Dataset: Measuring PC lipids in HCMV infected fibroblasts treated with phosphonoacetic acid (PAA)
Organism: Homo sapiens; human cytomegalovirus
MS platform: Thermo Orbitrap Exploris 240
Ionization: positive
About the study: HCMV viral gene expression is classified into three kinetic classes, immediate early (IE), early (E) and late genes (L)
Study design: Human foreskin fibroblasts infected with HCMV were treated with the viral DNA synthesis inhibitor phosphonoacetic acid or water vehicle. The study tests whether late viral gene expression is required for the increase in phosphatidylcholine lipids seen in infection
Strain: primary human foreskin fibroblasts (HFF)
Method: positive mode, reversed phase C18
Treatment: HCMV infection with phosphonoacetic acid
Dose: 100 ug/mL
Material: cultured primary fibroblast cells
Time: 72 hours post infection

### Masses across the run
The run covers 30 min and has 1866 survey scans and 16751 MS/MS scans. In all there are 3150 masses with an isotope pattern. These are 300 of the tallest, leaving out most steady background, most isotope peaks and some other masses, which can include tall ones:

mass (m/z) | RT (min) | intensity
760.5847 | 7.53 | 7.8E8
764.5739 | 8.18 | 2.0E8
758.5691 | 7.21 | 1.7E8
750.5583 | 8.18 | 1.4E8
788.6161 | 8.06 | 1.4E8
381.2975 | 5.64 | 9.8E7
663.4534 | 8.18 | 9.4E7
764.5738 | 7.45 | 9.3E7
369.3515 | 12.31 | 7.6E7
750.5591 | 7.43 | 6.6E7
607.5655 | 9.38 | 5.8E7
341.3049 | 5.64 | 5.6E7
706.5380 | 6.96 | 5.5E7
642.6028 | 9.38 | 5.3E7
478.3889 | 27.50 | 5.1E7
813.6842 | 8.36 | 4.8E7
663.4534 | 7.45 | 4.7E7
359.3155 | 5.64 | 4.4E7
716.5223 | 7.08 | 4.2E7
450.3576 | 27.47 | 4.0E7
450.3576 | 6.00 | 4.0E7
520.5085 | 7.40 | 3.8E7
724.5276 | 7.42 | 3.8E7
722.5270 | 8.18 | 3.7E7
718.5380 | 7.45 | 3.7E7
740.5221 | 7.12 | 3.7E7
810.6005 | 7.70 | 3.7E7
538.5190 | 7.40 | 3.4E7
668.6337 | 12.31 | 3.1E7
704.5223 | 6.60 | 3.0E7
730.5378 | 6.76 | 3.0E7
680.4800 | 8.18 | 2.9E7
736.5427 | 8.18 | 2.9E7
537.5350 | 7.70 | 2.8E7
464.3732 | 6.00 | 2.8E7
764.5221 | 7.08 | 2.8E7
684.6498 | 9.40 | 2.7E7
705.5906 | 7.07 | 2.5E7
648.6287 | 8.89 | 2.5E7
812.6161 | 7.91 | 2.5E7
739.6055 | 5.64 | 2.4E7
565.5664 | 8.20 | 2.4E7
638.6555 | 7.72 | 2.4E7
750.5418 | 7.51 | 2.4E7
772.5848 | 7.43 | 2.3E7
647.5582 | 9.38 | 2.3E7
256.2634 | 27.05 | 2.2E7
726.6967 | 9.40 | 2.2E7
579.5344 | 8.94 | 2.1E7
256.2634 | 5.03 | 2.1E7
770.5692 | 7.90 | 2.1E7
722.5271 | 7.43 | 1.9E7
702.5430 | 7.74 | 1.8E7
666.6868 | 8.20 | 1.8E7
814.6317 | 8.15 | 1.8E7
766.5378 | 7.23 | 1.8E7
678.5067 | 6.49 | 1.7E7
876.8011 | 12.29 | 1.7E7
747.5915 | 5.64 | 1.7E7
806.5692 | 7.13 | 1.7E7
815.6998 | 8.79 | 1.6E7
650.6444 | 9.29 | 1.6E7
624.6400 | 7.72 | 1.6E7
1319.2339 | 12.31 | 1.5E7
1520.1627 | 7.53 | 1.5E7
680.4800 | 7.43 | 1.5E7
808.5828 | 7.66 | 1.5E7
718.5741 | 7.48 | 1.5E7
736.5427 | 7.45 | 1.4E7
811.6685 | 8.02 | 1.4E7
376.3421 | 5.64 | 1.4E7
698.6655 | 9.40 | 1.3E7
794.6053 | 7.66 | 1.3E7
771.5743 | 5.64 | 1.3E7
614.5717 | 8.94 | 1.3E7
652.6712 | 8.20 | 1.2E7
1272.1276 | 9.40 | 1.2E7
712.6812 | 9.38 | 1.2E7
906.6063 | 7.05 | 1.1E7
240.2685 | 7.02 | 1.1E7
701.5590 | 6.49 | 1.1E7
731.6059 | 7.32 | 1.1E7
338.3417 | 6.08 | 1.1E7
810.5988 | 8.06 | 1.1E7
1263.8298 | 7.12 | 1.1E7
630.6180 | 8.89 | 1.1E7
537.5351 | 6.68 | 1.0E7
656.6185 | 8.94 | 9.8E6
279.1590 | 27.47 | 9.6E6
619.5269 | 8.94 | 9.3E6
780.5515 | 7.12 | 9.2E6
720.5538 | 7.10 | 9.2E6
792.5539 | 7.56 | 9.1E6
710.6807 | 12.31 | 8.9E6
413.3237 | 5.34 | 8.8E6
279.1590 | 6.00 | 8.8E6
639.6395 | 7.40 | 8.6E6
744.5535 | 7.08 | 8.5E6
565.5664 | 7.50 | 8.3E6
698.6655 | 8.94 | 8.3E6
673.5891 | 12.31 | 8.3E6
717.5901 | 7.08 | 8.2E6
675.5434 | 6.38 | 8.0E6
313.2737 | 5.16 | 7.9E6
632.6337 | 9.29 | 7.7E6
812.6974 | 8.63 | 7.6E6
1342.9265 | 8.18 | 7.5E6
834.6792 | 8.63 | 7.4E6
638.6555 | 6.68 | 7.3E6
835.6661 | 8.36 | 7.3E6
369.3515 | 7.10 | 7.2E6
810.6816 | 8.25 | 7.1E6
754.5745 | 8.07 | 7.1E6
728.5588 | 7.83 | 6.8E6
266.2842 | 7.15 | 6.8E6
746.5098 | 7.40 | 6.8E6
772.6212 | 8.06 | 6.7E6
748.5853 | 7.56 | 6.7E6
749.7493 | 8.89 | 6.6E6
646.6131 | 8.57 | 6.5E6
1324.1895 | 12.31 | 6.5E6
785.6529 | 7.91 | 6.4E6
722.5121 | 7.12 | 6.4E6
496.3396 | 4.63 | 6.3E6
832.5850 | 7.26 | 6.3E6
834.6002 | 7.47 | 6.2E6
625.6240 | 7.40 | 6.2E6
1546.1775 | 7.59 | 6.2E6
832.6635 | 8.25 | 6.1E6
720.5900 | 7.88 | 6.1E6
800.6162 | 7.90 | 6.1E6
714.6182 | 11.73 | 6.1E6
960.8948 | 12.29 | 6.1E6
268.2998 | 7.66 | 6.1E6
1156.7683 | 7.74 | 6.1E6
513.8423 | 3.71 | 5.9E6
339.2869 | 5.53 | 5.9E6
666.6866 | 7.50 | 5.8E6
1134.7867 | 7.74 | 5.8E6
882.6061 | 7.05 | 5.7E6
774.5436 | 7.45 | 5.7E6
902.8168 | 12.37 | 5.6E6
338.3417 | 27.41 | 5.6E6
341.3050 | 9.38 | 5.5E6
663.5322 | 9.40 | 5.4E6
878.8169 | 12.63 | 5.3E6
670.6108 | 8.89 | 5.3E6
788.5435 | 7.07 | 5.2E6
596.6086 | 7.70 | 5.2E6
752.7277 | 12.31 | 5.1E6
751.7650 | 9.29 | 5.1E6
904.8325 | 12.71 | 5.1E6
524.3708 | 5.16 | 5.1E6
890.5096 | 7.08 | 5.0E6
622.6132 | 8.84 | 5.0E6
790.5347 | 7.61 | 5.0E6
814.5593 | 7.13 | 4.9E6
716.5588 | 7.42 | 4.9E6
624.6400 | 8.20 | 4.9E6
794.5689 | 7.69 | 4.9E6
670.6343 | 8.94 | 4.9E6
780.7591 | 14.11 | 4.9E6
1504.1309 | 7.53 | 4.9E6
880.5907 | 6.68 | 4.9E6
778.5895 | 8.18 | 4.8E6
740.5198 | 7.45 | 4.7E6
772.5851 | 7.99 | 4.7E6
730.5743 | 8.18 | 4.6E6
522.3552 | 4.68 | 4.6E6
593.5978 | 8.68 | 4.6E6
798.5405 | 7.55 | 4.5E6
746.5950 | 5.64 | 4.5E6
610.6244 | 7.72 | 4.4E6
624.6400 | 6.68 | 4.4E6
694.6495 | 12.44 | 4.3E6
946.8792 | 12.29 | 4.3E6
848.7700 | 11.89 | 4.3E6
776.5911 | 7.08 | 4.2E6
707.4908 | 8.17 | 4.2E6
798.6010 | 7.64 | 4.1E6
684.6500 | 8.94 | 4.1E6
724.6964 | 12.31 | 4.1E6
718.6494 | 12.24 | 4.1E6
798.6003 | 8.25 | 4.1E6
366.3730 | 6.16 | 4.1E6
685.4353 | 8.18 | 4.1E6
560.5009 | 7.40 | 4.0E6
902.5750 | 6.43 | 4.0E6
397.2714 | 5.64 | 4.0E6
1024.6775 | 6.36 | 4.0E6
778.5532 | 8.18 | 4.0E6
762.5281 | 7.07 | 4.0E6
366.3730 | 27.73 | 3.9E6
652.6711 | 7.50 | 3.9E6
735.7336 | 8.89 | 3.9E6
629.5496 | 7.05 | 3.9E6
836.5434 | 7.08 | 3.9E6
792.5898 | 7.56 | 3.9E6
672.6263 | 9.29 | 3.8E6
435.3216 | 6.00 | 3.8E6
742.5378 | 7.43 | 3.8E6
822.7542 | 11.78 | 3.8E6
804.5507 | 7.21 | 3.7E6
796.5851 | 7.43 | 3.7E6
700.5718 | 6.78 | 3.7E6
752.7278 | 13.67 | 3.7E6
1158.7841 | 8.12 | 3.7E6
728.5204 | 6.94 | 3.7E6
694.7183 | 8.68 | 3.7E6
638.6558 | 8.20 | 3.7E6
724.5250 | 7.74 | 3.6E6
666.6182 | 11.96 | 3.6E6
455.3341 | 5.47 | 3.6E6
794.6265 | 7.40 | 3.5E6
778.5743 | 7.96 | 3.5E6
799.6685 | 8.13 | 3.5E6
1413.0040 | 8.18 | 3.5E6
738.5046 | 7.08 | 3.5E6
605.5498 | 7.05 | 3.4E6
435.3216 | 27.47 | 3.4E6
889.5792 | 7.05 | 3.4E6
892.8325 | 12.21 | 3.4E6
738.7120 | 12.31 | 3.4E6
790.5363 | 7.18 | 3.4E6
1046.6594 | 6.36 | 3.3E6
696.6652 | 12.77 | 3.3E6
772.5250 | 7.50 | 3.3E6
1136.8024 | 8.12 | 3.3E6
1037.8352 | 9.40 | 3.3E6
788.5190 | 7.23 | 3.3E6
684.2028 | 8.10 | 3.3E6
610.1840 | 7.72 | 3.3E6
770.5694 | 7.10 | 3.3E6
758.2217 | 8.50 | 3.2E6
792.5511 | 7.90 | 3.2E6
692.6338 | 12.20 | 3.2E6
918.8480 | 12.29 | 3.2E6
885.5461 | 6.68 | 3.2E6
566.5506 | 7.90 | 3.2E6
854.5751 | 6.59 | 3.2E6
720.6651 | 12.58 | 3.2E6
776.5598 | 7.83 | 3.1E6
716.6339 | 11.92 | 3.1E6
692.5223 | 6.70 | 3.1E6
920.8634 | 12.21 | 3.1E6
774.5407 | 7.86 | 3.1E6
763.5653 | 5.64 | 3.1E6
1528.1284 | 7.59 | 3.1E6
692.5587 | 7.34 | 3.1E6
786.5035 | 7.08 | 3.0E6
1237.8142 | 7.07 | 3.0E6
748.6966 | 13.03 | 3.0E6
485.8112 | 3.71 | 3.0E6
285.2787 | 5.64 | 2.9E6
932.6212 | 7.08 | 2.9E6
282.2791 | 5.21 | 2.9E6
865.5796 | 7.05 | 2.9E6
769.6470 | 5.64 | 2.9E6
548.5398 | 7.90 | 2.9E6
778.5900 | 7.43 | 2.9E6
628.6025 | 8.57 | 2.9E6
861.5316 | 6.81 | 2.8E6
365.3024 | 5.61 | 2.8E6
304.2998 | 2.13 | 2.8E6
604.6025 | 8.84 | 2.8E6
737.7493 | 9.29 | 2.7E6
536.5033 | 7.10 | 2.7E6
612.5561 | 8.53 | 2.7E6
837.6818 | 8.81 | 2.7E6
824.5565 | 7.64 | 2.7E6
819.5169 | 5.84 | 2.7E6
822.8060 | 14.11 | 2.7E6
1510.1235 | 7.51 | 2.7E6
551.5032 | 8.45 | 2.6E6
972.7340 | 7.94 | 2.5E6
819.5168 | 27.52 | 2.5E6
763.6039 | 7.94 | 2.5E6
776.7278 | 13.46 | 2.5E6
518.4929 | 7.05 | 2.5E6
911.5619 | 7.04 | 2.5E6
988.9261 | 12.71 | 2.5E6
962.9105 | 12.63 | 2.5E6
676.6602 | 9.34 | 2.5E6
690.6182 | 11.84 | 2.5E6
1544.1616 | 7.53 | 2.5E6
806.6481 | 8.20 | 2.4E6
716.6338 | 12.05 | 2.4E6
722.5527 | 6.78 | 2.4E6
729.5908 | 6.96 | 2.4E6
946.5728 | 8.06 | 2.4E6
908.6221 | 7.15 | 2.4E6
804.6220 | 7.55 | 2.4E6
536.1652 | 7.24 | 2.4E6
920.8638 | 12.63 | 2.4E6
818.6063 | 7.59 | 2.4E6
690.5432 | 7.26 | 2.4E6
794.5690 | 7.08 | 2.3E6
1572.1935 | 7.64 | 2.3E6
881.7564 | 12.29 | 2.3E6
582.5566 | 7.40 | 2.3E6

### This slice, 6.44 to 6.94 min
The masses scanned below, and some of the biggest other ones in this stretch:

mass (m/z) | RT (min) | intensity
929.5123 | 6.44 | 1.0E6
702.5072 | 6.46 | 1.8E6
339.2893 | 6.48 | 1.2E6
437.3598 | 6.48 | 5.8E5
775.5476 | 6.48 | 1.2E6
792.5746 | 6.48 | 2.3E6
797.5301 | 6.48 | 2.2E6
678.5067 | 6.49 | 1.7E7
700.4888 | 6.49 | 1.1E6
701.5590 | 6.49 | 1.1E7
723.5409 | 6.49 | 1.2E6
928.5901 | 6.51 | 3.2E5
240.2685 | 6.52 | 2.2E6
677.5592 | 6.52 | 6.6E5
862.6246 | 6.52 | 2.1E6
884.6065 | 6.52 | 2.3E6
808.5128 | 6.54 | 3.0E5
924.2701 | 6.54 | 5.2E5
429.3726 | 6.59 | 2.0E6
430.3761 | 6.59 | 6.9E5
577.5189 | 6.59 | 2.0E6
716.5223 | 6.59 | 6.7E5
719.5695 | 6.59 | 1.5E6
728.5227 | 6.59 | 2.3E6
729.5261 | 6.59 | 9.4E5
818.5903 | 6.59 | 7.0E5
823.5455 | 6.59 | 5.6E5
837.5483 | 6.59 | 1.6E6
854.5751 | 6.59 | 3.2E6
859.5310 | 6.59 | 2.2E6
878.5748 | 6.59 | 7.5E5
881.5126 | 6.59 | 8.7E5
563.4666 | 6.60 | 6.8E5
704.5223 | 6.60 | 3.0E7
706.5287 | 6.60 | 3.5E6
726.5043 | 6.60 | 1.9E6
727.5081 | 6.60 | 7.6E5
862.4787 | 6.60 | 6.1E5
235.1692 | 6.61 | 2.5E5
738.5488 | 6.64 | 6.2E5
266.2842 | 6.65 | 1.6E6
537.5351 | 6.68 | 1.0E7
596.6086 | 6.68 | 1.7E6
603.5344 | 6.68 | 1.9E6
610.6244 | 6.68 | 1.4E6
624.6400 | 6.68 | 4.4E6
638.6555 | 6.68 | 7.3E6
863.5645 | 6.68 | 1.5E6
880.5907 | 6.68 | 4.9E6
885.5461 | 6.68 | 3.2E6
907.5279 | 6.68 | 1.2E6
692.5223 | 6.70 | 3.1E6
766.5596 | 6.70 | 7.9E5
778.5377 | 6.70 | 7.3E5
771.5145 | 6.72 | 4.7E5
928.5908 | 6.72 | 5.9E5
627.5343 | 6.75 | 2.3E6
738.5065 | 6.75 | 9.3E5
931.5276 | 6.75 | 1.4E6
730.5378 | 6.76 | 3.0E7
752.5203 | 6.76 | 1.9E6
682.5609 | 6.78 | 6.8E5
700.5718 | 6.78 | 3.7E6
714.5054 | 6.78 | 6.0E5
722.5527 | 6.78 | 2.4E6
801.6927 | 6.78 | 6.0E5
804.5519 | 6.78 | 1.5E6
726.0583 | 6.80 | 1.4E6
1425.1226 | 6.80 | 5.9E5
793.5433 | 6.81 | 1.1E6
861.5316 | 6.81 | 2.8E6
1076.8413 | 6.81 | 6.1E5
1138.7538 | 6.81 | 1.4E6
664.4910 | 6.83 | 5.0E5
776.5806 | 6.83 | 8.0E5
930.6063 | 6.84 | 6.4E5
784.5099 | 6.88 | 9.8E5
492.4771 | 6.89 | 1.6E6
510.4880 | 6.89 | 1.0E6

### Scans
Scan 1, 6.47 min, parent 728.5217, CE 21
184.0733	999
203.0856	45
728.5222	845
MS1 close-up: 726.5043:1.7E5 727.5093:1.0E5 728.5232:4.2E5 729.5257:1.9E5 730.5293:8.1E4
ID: Fragments are those of a phosphatidylcholine. Mass fits PC 32:3, C40H74NO8P, as [M+H]+. Sum composition; the individual chains are not resolved.
Peaks: 184.0733 C5H15NO4P+ | 203.0856 C16H11+ | 728.5222 precursor

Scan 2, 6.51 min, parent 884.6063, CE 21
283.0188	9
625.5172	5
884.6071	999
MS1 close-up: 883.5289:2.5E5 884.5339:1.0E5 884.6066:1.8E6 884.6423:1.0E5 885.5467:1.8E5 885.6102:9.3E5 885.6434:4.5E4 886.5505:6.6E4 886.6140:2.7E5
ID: The ion is C46H87NNaO13+. Another ion of the same compound would help confirm this.

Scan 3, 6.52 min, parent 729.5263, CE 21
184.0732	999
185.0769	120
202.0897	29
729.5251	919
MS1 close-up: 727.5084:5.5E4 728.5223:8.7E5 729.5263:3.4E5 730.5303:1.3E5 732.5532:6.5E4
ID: Likely the lipid PC 32:3 (C40H74NO8P, [M+H]+). What was isolated is the M+1 isotope of that ion. (p = 0.76)

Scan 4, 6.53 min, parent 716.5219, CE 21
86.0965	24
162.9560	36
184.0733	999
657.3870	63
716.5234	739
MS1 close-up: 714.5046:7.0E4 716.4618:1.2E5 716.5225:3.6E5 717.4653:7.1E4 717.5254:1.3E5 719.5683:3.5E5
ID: The ion is C39H75NO8P+. (p = 0.96).
Peaks: 184.0733 C5H15NO4P+ | 716.5234 precursor

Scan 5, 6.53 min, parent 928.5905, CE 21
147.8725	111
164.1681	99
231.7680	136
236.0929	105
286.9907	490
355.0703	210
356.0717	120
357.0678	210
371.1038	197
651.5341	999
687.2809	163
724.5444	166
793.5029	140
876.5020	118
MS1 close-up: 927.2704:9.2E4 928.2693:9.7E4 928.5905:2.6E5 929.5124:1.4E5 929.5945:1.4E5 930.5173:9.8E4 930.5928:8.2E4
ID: Tentative composition C49H87NO13P+. (p = 0.77).
Peaks: 286.9907 C9H5NO10+• | 357.0678 C22H14O3P+ | 371.1038 C20H20O5P+ | 651.5341 C43H71O4+ | 793.5029 C44H74O10P+ loss of C5H13NO3

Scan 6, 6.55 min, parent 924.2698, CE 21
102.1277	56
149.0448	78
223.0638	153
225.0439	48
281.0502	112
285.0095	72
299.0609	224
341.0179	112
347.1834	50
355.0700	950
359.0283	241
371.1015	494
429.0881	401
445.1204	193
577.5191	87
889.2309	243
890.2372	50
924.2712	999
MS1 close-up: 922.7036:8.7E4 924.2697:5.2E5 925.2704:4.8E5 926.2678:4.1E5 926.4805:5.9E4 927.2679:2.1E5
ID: Losses from the precursor: H2O + NH3 to 889.2309.

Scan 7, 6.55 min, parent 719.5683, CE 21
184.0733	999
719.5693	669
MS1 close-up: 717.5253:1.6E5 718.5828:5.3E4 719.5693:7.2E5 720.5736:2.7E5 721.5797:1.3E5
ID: C39H80N2O7P+; most likely C39H79N2O7P as [M+H]+. No structure assigned. (p = 0.91).
Peaks: 184.0733 C5H15NO4P+ | 719.5693 precursor

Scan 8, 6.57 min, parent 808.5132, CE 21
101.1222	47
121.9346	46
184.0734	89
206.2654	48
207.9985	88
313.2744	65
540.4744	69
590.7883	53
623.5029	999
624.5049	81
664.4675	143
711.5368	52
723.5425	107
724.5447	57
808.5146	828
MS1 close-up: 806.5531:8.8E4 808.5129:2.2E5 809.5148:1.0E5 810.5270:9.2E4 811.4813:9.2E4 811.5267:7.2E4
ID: [M+H]+ of PS 38:6, C44H74NO10P (rule-based lipid annotation). Sum composition; the individual chains are not resolved.
Peaks: 313.2744 C19H37O3+ | 623.5029 C41H67O4+ loss of C3H8NO6P | 808.5146 precursor

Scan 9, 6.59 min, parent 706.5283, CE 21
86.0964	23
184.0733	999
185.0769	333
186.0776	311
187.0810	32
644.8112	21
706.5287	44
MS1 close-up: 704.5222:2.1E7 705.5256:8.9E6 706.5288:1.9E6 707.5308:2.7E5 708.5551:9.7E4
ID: Tentatively the lipid PC 30:1 (C38H74NO8P, [M+H]+). What was isolated is the M+2 isotope of that ion. (p = 0.69)

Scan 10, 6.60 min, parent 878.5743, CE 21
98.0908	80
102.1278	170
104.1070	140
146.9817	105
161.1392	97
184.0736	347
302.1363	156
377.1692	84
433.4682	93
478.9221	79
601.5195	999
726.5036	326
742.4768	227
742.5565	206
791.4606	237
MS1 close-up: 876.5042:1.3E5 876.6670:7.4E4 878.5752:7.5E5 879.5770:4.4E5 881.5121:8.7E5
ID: Tentative composition C45H85NO13P+. (p = 0.89). Likely class: Glycerophospholipids.
Peaks: 184.0736 C5H15NO4P+ | 302.1363 C10H25NO7P+ | 601.5195 C39H69O4+ | 742.4768 C40H71O10P+•

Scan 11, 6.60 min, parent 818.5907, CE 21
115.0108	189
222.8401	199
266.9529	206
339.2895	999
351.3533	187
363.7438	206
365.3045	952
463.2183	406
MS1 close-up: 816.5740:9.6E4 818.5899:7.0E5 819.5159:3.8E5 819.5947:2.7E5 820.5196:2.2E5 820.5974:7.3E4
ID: C44H85NO10P+; most likely C44H81O10P as [M+NH4]+. No structure assigned. (p = 0.91).
Peaks: 266.9529 C6H4O10P+ | 339.2895 C21H39O3+ | 365.3045 C23H41O3+

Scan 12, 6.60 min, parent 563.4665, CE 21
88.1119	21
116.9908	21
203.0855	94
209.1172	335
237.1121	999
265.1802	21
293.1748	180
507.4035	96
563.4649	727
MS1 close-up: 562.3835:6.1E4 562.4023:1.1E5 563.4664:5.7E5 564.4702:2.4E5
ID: C35H63O5+; most likely C35H62O5 as [M+H]+. No structure assigned. (p = 0.73).
Peaks: 209.1172 C12H17O3+ | 237.1121 C13H17O4+ | 293.1748 C17H25O4+ | 507.4035 C31H55O5+ loss of C4H8 | 563.4649 precursor

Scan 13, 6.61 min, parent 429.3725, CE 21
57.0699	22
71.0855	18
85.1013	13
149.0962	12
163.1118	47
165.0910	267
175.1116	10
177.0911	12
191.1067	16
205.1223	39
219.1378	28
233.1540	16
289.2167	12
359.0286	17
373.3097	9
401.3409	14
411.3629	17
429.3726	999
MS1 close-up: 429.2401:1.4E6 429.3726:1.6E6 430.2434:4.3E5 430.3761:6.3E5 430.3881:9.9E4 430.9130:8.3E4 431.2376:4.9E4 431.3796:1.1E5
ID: The ion is C29H49O2+. (p = 0.95).
Peaks: 57.0699 C4H9+ | 71.0855 C5H11+ | 85.1013 C6H13+ | 149.0962 C10H13O+ | 163.1118 C11H15O+ | 165.0910 C10H13O2+ | 177.0911 C11H13O2+ | 191.1067 C12H15O2+ | 205.1223 C13H17O2+ | 219.1378 C14H19O2+ | 233.1540 C15H21O2+ loss of C14H28 | 289.2167 C19H29O2+ loss of C10H20 | 401.3409 C27H45O2+ loss of C2H4 | 411.3629 C29H47O+ loss of H2O | 429.3726 precursor

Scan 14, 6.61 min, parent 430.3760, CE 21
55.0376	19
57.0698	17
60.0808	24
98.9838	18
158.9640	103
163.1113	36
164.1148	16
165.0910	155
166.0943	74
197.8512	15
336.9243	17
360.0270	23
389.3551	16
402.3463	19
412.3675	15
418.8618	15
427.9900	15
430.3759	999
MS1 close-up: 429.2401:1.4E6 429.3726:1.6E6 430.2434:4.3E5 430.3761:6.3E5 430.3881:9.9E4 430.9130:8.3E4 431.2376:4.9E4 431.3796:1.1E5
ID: The ion is C29H49O2+. What was isolated is the M+1 isotope of that ion.

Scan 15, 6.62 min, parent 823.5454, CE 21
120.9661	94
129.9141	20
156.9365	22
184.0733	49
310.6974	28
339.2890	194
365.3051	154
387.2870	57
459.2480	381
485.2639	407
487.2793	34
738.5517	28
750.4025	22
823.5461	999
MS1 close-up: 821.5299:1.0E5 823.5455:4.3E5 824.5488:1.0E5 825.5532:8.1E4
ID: Elutes with scan 11, and the two masses fit one molecule, C44H81O10P, as [M+NH4]+ there and [M+Na]+ here. The ion is then C44H81NaO10P+.
Peaks: 339.2890 C21H39O3+ | 365.3051 C23H41O3+ | 387.2870 C23H40NaO3+ | 459.2480 C21H41NaO7P+ | 485.2639 C23H43NaO7P+ | 487.2793 C23H45NaO7P+ | 823.5461 precursor

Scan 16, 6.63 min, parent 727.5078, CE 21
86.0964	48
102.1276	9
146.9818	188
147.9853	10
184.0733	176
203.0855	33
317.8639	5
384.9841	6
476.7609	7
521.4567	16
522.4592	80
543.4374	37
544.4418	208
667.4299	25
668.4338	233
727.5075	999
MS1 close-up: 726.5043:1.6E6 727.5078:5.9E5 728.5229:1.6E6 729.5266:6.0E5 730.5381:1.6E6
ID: The ion is C38H74NNaO8P+. (p = 0.96) Likely class: Glycerophospholipids. What was isolated is the M+1 isotope of that ion.

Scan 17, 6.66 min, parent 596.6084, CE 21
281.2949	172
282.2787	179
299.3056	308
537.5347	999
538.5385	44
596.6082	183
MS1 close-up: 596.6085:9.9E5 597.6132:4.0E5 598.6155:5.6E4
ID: Formula candidates: C37H78N3O2+, score 0.54. If C37H78N3O2+: peaks explained: 537.5347 C34H69N2O2+, 299.3056 C18H39N2O+, 282.2787 C18H36NO+, 281.2949 C18H37N2+. Losses from the precursor: C3H9N to 537.5347.

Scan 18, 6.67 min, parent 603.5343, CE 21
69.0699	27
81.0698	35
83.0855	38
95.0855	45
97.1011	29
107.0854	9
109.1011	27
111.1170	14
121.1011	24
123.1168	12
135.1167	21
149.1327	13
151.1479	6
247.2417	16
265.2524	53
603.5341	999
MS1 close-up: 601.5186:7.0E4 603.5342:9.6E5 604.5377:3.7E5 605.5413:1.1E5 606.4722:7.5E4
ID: The ion is C39H71O4+. (p = 1.00). Likely class: Glycerolipids.
Peaks: 69.0699 C5H9+ | 81.0698 C6H9+ | 83.0855 C6H11+ | 95.0855 C7H11+ | 97.1011 C7H13+ | 107.0854 C8H11+ | 109.1011 C8H13+ | 111.1170 C8H15+ | 121.1011 C9H13+ | 123.1168 C9H15+ | 135.1167 C10H15+ | 149.1327 C11H17+ | 151.1479 C11H19+ | 247.2417 C18H31+ | 265.2524 C18H33O+ | 603.5341 precursor

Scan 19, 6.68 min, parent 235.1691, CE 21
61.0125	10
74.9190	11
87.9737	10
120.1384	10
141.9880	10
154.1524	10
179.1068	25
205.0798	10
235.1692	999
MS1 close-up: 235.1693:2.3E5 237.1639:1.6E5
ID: C15H23O2+; most likely C15H22O2 as [M+H]+. No structure assigned.

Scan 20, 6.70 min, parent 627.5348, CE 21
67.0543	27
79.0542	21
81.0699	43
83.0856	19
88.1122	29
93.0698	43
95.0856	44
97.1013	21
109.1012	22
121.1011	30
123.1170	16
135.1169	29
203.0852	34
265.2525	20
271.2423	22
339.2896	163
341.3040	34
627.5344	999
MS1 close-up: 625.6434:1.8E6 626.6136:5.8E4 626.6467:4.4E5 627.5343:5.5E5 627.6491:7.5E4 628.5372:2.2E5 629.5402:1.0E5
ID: The ion is C41H71O4+. (p = 0.98). Likely class: Glycerolipids.
Peaks: 67.0543 C5H7+ | 79.0542 C6H7+ | 81.0699 C6H9+ | 83.0856 C6H11+ | 93.0698 C7H9+ | 95.0856 C7H11+ | 97.1013 C7H13+ | 109.1012 C8H13+ | 121.1011 C9H13+ | 123.1170 C9H15+ | 135.1169 C10H15+ | 203.0852 C16H11+ | 265.2525 C18H33O+ | 271.2423 C20H31+ | 339.2896 C21H39O3+ | 341.3040 C21H41O3+ | 627.5344 precursor

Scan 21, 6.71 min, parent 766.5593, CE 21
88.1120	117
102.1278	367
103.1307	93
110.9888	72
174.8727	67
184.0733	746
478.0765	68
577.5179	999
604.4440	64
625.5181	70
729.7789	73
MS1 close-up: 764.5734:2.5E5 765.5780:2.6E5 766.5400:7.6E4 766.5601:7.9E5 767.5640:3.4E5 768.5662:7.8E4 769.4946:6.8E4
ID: The ion is C40H81NO10P+. (p = 0.94).
Peaks: 184.0733 C5H15NO4P+ | 577.5179 C37H69O4+ | 625.5181 C34H74O7P+ loss of C6H7NO3

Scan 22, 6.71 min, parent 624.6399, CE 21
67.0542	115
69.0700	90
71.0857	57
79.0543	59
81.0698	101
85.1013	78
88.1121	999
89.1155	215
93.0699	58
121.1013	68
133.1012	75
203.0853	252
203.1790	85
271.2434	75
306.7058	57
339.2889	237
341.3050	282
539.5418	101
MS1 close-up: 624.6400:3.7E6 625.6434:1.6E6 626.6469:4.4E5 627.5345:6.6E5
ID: Formula candidates: C39H82N3O2+, score 0.11.

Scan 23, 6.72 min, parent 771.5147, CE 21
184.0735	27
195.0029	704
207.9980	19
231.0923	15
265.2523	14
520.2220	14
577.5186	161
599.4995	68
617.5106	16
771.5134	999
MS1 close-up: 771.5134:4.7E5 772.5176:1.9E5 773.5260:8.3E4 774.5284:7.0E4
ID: C40H77NaO10P+; most likely C40H77O10P as [M+Na]+. No structure assigned. (p = 0.87). Likely class: Glycerophospholipids.
Peaks: 195.0029 C3H9NaO6P+ | 577.5186 C37H69O4+ loss of C3H8NaO6P | 599.4995 C37H68NaO4+ loss of C3H9O6P | 771.5134 precursor

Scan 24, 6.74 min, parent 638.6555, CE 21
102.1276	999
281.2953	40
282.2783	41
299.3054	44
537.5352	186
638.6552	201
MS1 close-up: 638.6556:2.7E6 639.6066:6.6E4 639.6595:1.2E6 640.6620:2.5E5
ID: Formula candidates: C40H84N3O2+, score 0.58. If C40H84N3O2+: fragment formulas: 537.5352 C34H69N2O2+, 299.3054 C18H39N2O+, 282.2783 C18H36NO+, 281.2953 C18H37N2+, 102.1276 C6H16N+.

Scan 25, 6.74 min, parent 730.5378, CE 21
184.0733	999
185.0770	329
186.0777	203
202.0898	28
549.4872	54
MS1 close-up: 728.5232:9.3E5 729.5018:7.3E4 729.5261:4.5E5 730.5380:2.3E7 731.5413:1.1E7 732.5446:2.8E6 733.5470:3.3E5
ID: Level 3: PC 32:2 | C40H76NO8P | [M+H]+. Sum composition; the individual chains are not resolved.
Peaks: 184.0733 C5H15NO4P+ | 549.4872 C35H65O4+ loss of C5H12NO4P

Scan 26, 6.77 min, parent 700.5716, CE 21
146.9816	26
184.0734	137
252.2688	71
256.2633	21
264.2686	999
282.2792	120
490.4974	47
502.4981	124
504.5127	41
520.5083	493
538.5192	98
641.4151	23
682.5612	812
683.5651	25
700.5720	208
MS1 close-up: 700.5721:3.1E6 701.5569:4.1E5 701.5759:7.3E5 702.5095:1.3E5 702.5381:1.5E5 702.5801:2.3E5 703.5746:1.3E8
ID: hexosylceramide; HexCer 18:1;O2/16:0; C40H77NO8; [M+H]+.
Peaks: 252.2688 C17H34N+ | 264.2686 C18H34N+ | 282.2792 C18H36NO+ | 490.4974 C33H64NO+ | 502.4981 C34H64NO+ loss of C6H14O7 | 504.5127 C34H66NO+ loss of C6H12O7 | 520.5083 C34H66NO2+ loss of C6H12O6 | 538.5192 C34H68NO3+ loss of C6H10O5 | 682.5612 C40H76NO7+ loss of H2O | 700.5720 precursor

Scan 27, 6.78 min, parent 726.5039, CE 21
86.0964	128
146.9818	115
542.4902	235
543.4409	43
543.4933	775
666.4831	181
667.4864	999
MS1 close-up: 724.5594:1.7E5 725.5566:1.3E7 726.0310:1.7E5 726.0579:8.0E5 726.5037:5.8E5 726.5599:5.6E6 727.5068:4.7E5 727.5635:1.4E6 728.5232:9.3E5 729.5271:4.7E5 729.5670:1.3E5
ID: Tentative composition C38H74NNaO8P+. (p = 0.83) The spectrum may be mixed.
Peaks: 86.0964 C5H12N+ | 146.9818 C2H5NaO4P+ | 542.4902 C34H65NNaO2+ loss of C4H9O6P | 543.4409 C35H59O4+ | 666.4831 C36H70NNaO6P+ loss of C2H4O2

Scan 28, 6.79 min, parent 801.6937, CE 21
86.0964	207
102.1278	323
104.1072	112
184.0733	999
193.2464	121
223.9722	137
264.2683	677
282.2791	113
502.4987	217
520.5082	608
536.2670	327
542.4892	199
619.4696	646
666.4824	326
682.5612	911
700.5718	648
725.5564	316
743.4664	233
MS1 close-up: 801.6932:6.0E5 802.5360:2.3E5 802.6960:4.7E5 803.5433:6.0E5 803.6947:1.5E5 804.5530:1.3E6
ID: Unknown.

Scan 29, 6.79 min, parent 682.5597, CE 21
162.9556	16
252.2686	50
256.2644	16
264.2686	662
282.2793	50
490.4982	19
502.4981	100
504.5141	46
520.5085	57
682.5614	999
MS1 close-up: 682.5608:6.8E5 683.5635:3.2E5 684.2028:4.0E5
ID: Comes out with scan 26, and together they fit one molecule, C40H77NO8, as [M+H]+ there and [M+H-H2O]+ here. So this ion is probably C40H76NO7+.
Peaks: 252.2686 C17H34N+ | 264.2686 C18H34N+ | 282.2793 C18H36NO+ | 502.4981 C34H64NO+ loss of C6H12O6 | 504.5141 C34H66NO+ loss of C6H10O6 | 520.5085 C34H66NO2+ loss of C6H10O5 | 682.5614 precursor

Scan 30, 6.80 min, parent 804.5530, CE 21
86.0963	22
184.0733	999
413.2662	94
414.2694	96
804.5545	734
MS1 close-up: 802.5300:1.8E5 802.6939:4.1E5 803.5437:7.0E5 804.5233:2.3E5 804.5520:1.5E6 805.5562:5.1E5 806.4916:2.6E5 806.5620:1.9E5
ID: Fragments are those of a phosphatidylcholine. Mass fits PC 38:7, C46H78NO8P, as [M+H]+.
Peaks: 184.0733 C5H15NO4P+ | 413.2662 C19H42O7P+ | 804.5545 precursor

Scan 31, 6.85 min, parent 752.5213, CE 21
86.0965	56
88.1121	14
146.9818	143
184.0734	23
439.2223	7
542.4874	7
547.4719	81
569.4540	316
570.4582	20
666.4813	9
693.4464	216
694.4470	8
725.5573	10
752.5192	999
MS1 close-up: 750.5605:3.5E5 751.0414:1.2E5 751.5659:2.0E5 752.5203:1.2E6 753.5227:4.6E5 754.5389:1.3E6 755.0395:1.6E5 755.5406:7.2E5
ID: Appears at about the same time as scan 25, and the two masses fit one molecule, C40H76NO8P, as [M+H]+ there and [M+Na]+ here. So this ion is probably C40H76NNaO8P+.
Peaks: 86.0965 C5H12N+ | 88.1121 C5H14N+ | 146.9818 C2H5NaO4P+ | 547.4719 C35H63O4+ | 693.4464 C37H67NaO8P+ loss of C3H9N | 752.5192 precursor

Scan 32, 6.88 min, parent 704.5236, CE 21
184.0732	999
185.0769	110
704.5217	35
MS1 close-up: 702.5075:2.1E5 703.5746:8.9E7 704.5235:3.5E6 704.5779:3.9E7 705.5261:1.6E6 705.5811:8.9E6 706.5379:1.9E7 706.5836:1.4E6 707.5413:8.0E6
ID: [M+H]+ of PC 30:1, C38H74NO8P. (p = 0.98).
Peaks: 184.0732 C5H15NO4P+ | 704.5217 precursor

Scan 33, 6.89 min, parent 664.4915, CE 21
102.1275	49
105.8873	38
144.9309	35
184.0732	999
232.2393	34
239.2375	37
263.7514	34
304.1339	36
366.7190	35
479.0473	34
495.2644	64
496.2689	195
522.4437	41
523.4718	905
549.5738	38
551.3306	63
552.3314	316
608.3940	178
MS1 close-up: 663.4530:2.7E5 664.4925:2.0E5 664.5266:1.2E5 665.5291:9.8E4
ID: The ion is C35H71NO8P+. (p = 1.00). Likely class: Glycerophospholipids.
Peaks: 102.1275 C6H16N+ | 184.0732 C5H15NO4P+ | 523.4718 C33H63O4+ loss of C2H8NO4P

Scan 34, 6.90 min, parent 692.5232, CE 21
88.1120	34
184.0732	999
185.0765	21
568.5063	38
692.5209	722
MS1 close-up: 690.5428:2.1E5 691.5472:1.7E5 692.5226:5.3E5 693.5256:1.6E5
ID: [M+H]+ of PC 29:0, C37H74NO8P (rule-based lipid annotation). Only the total of carbons and double bonds is known.
Peaks: 184.0732 C5H15NO4P+ | 692.5209 precursor

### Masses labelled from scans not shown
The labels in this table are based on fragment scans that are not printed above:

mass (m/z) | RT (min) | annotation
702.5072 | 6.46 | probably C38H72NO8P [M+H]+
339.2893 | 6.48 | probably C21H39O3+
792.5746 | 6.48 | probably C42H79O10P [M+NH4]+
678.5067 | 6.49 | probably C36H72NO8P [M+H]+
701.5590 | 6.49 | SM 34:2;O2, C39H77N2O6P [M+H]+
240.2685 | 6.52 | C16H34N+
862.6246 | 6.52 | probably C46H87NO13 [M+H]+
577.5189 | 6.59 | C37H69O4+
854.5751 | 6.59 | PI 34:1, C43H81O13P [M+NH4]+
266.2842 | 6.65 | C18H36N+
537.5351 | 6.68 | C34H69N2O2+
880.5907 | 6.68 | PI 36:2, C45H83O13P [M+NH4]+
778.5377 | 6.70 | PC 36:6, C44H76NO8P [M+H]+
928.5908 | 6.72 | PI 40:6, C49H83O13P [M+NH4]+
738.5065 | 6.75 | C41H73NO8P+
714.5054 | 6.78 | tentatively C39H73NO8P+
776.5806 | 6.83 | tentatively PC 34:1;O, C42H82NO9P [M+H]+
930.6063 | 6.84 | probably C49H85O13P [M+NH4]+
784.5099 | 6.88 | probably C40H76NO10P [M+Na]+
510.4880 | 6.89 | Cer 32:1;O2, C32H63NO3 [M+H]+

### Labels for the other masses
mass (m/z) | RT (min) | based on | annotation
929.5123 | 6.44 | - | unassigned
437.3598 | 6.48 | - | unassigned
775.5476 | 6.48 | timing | probably [M+H]+ of the molecule that gives 792.5746 (C42H79O10P)
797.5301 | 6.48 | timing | probably [M+Na]+ of the molecule that gives 792.5746 (C42H79O10P)
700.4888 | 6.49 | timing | probably [M+Na]+ of the molecule that gives 678.5067 (C36H72NO8P)
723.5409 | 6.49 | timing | probably [M+Na]+ of the molecule that gives 701.5590 (SM 34:2;O2)
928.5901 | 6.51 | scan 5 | tentatively C49H87NO13P+
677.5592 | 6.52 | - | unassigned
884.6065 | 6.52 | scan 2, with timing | probably [M+Na]+ of the molecule that gives 862.6246 (C46H87NO13)
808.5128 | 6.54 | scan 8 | PS 38:6, C44H74NO10P [M+H]+
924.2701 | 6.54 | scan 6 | unassigned
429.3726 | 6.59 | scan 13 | C29H49O2+
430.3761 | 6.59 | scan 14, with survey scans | probably an isotope peak of 429.3726
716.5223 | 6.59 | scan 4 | C39H75NO8P+
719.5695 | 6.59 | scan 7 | probably C39H79N2O7P [M+H]+
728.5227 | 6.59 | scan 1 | PC 32:3, C40H74NO8P [M+H]+
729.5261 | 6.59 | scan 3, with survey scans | probably an isotope peak of 728.5227
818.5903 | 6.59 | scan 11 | probably C44H81O10P [M+NH4]+
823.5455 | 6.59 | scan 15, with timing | probably [M+Na]+ of the molecule that gives 818.5903 (C44H81O10P)
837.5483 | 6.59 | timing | probably [M+H]+ of the molecule that gives 854.5751 (PI 34:1)
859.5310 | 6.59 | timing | probably [M+Na]+ of the molecule that gives 854.5751 (PI 34:1)
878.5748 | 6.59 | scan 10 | tentatively C45H85NO13P+
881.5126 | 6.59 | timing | probably [M+2Na-H]+ of the molecule that gives 854.5751 (PI 34:1)
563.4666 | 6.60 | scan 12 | probably C35H62O5 [M+H]+
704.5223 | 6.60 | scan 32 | PC 30:1, C38H74NO8P [M+H]+
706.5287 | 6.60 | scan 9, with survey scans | probably an isotope peak of 704.5223
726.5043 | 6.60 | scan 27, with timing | probably [M+Na]+ of the molecule that gives 704.5223 (PC 30:1)
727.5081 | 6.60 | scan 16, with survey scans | probably an isotope peak of 726.5043
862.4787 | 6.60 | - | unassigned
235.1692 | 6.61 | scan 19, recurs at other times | probably C15H22O2 [M+H]+ (perhaps background, or a peak's tail)
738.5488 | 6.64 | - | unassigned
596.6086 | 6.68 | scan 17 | unassigned
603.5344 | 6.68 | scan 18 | C39H71O4+
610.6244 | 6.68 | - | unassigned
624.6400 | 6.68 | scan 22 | unassigned
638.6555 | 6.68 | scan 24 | unassigned
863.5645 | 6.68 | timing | probably [M+H]+ of the molecule that gives 880.5907 (PI 36:2)
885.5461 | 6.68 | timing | probably [M+Na]+ of the molecule that gives 880.5907 (PI 36:2)
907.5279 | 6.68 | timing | probably [M+2Na-H]+ of the molecule that gives 880.5907 (PI 36:2)
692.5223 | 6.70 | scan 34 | PC 29:0, C37H74NO8P [M+H]+
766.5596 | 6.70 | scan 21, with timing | probably [M+NH4]+ of the molecule that gives 771.5145 (C40H77O10P)
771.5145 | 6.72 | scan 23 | probably C40H77O10P [M+Na]+
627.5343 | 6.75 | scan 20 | C41H71O4+
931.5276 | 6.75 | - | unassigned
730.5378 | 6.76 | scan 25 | PC 32:2, C40H76NO8P [M+H]+
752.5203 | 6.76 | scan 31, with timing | probably [M+Na]+ of the molecule that gives 730.5378 (PC 32:2)
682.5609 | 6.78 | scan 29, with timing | probably [M+H-H2O]+ of the molecule that gives 700.5718 (HexCer 18:1;O2/16:0)
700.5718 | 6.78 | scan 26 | HexCer 18:1;O2/16:0, C40H77NO8 [M+H]+
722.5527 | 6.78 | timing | probably [M+Na]+ of the molecule that gives 700.5718 (HexCer 18:1;O2/16:0)
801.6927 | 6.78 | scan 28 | unassigned
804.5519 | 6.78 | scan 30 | PC 38:7, C46H78NO8P [M+H]+
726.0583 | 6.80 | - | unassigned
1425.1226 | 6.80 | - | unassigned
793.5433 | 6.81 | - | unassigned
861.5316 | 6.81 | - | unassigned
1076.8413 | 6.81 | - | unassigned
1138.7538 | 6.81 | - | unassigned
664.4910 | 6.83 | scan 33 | C35H71NO8P+
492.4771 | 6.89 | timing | probably [M+H-H2O]+ of the molecule that gives 510.4880 (Cer 32:1;O2)

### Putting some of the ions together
- At 6.48 min, 3 masses probably come from one molecule, C42H79O10P: 792.5746 [M+NH4]+, 775.5476 [M+H]+ and 797.5301 [M+Na]+.
- At 6.49 min, 2 masses probably come from one molecule, SM 34:2;O2 (C39H77N2O6P): 701.5590 [M+H]+ and 723.5409 [M+Na]+.
- At 6.49 min, 2 masses probably come from one molecule, C36H72NO8P: 678.5067 [M+H]+ and 700.4888 [M+Na]+.
- At 6.52 min, 2 masses probably come from one molecule, C46H87NO13: 862.6246 [M+H]+ and 884.6065 [M+Na]+.
- At 6.59 min, 4 masses probably come from one molecule, PI 34:1 (C43H81O13P): 854.5751 [M+NH4]+, 837.5483 [M+H]+, 859.5310 [M+Na]+ and 881.5126 [M+2Na-H]+.
- At 6.59 min, 2 masses probably come from one molecule, C44H81O10P: 818.5903 [M+NH4]+ and 823.5455 [M+Na]+.
- At 6.60 min, 2 masses probably come from one molecule, PC 30:1 (C38H74NO8P): 704.5223 [M+H]+ and 726.5043 [M+Na]+.
- At 6.68 min, 4 masses probably come from one molecule, PI 36:2 (C45H83O13P): 880.5907 [M+NH4]+, 863.5645 [M+H]+, 885.5461 [M+Na]+ and 907.5279 [M+2Na-H]+.
- At 6.72 min, 2 masses probably come from one molecule, C40H77O10P: 771.5145 [M+Na]+ and 766.5596 [M+NH4]+.
- At 6.76 min, 2 masses probably come from one molecule, PC 32:2 (C40H76NO8P): 730.5378 [M+H]+ and 752.5203 [M+Na]+.
- At 6.78 min, 3 masses probably come from one molecule, HexCer 18:1;O2/16:0 (C40H77NO8): 700.5718 [M+H]+, 722.5527 [M+Na]+ and 682.5609 [M+H-H2O]+.
- At 6.89 min, 2 masses probably come from one molecule, Cer 32:1;O2 (C32H63NO3): 510.4880 [M+H]+ and 492.4771 [M+H-H2O]+.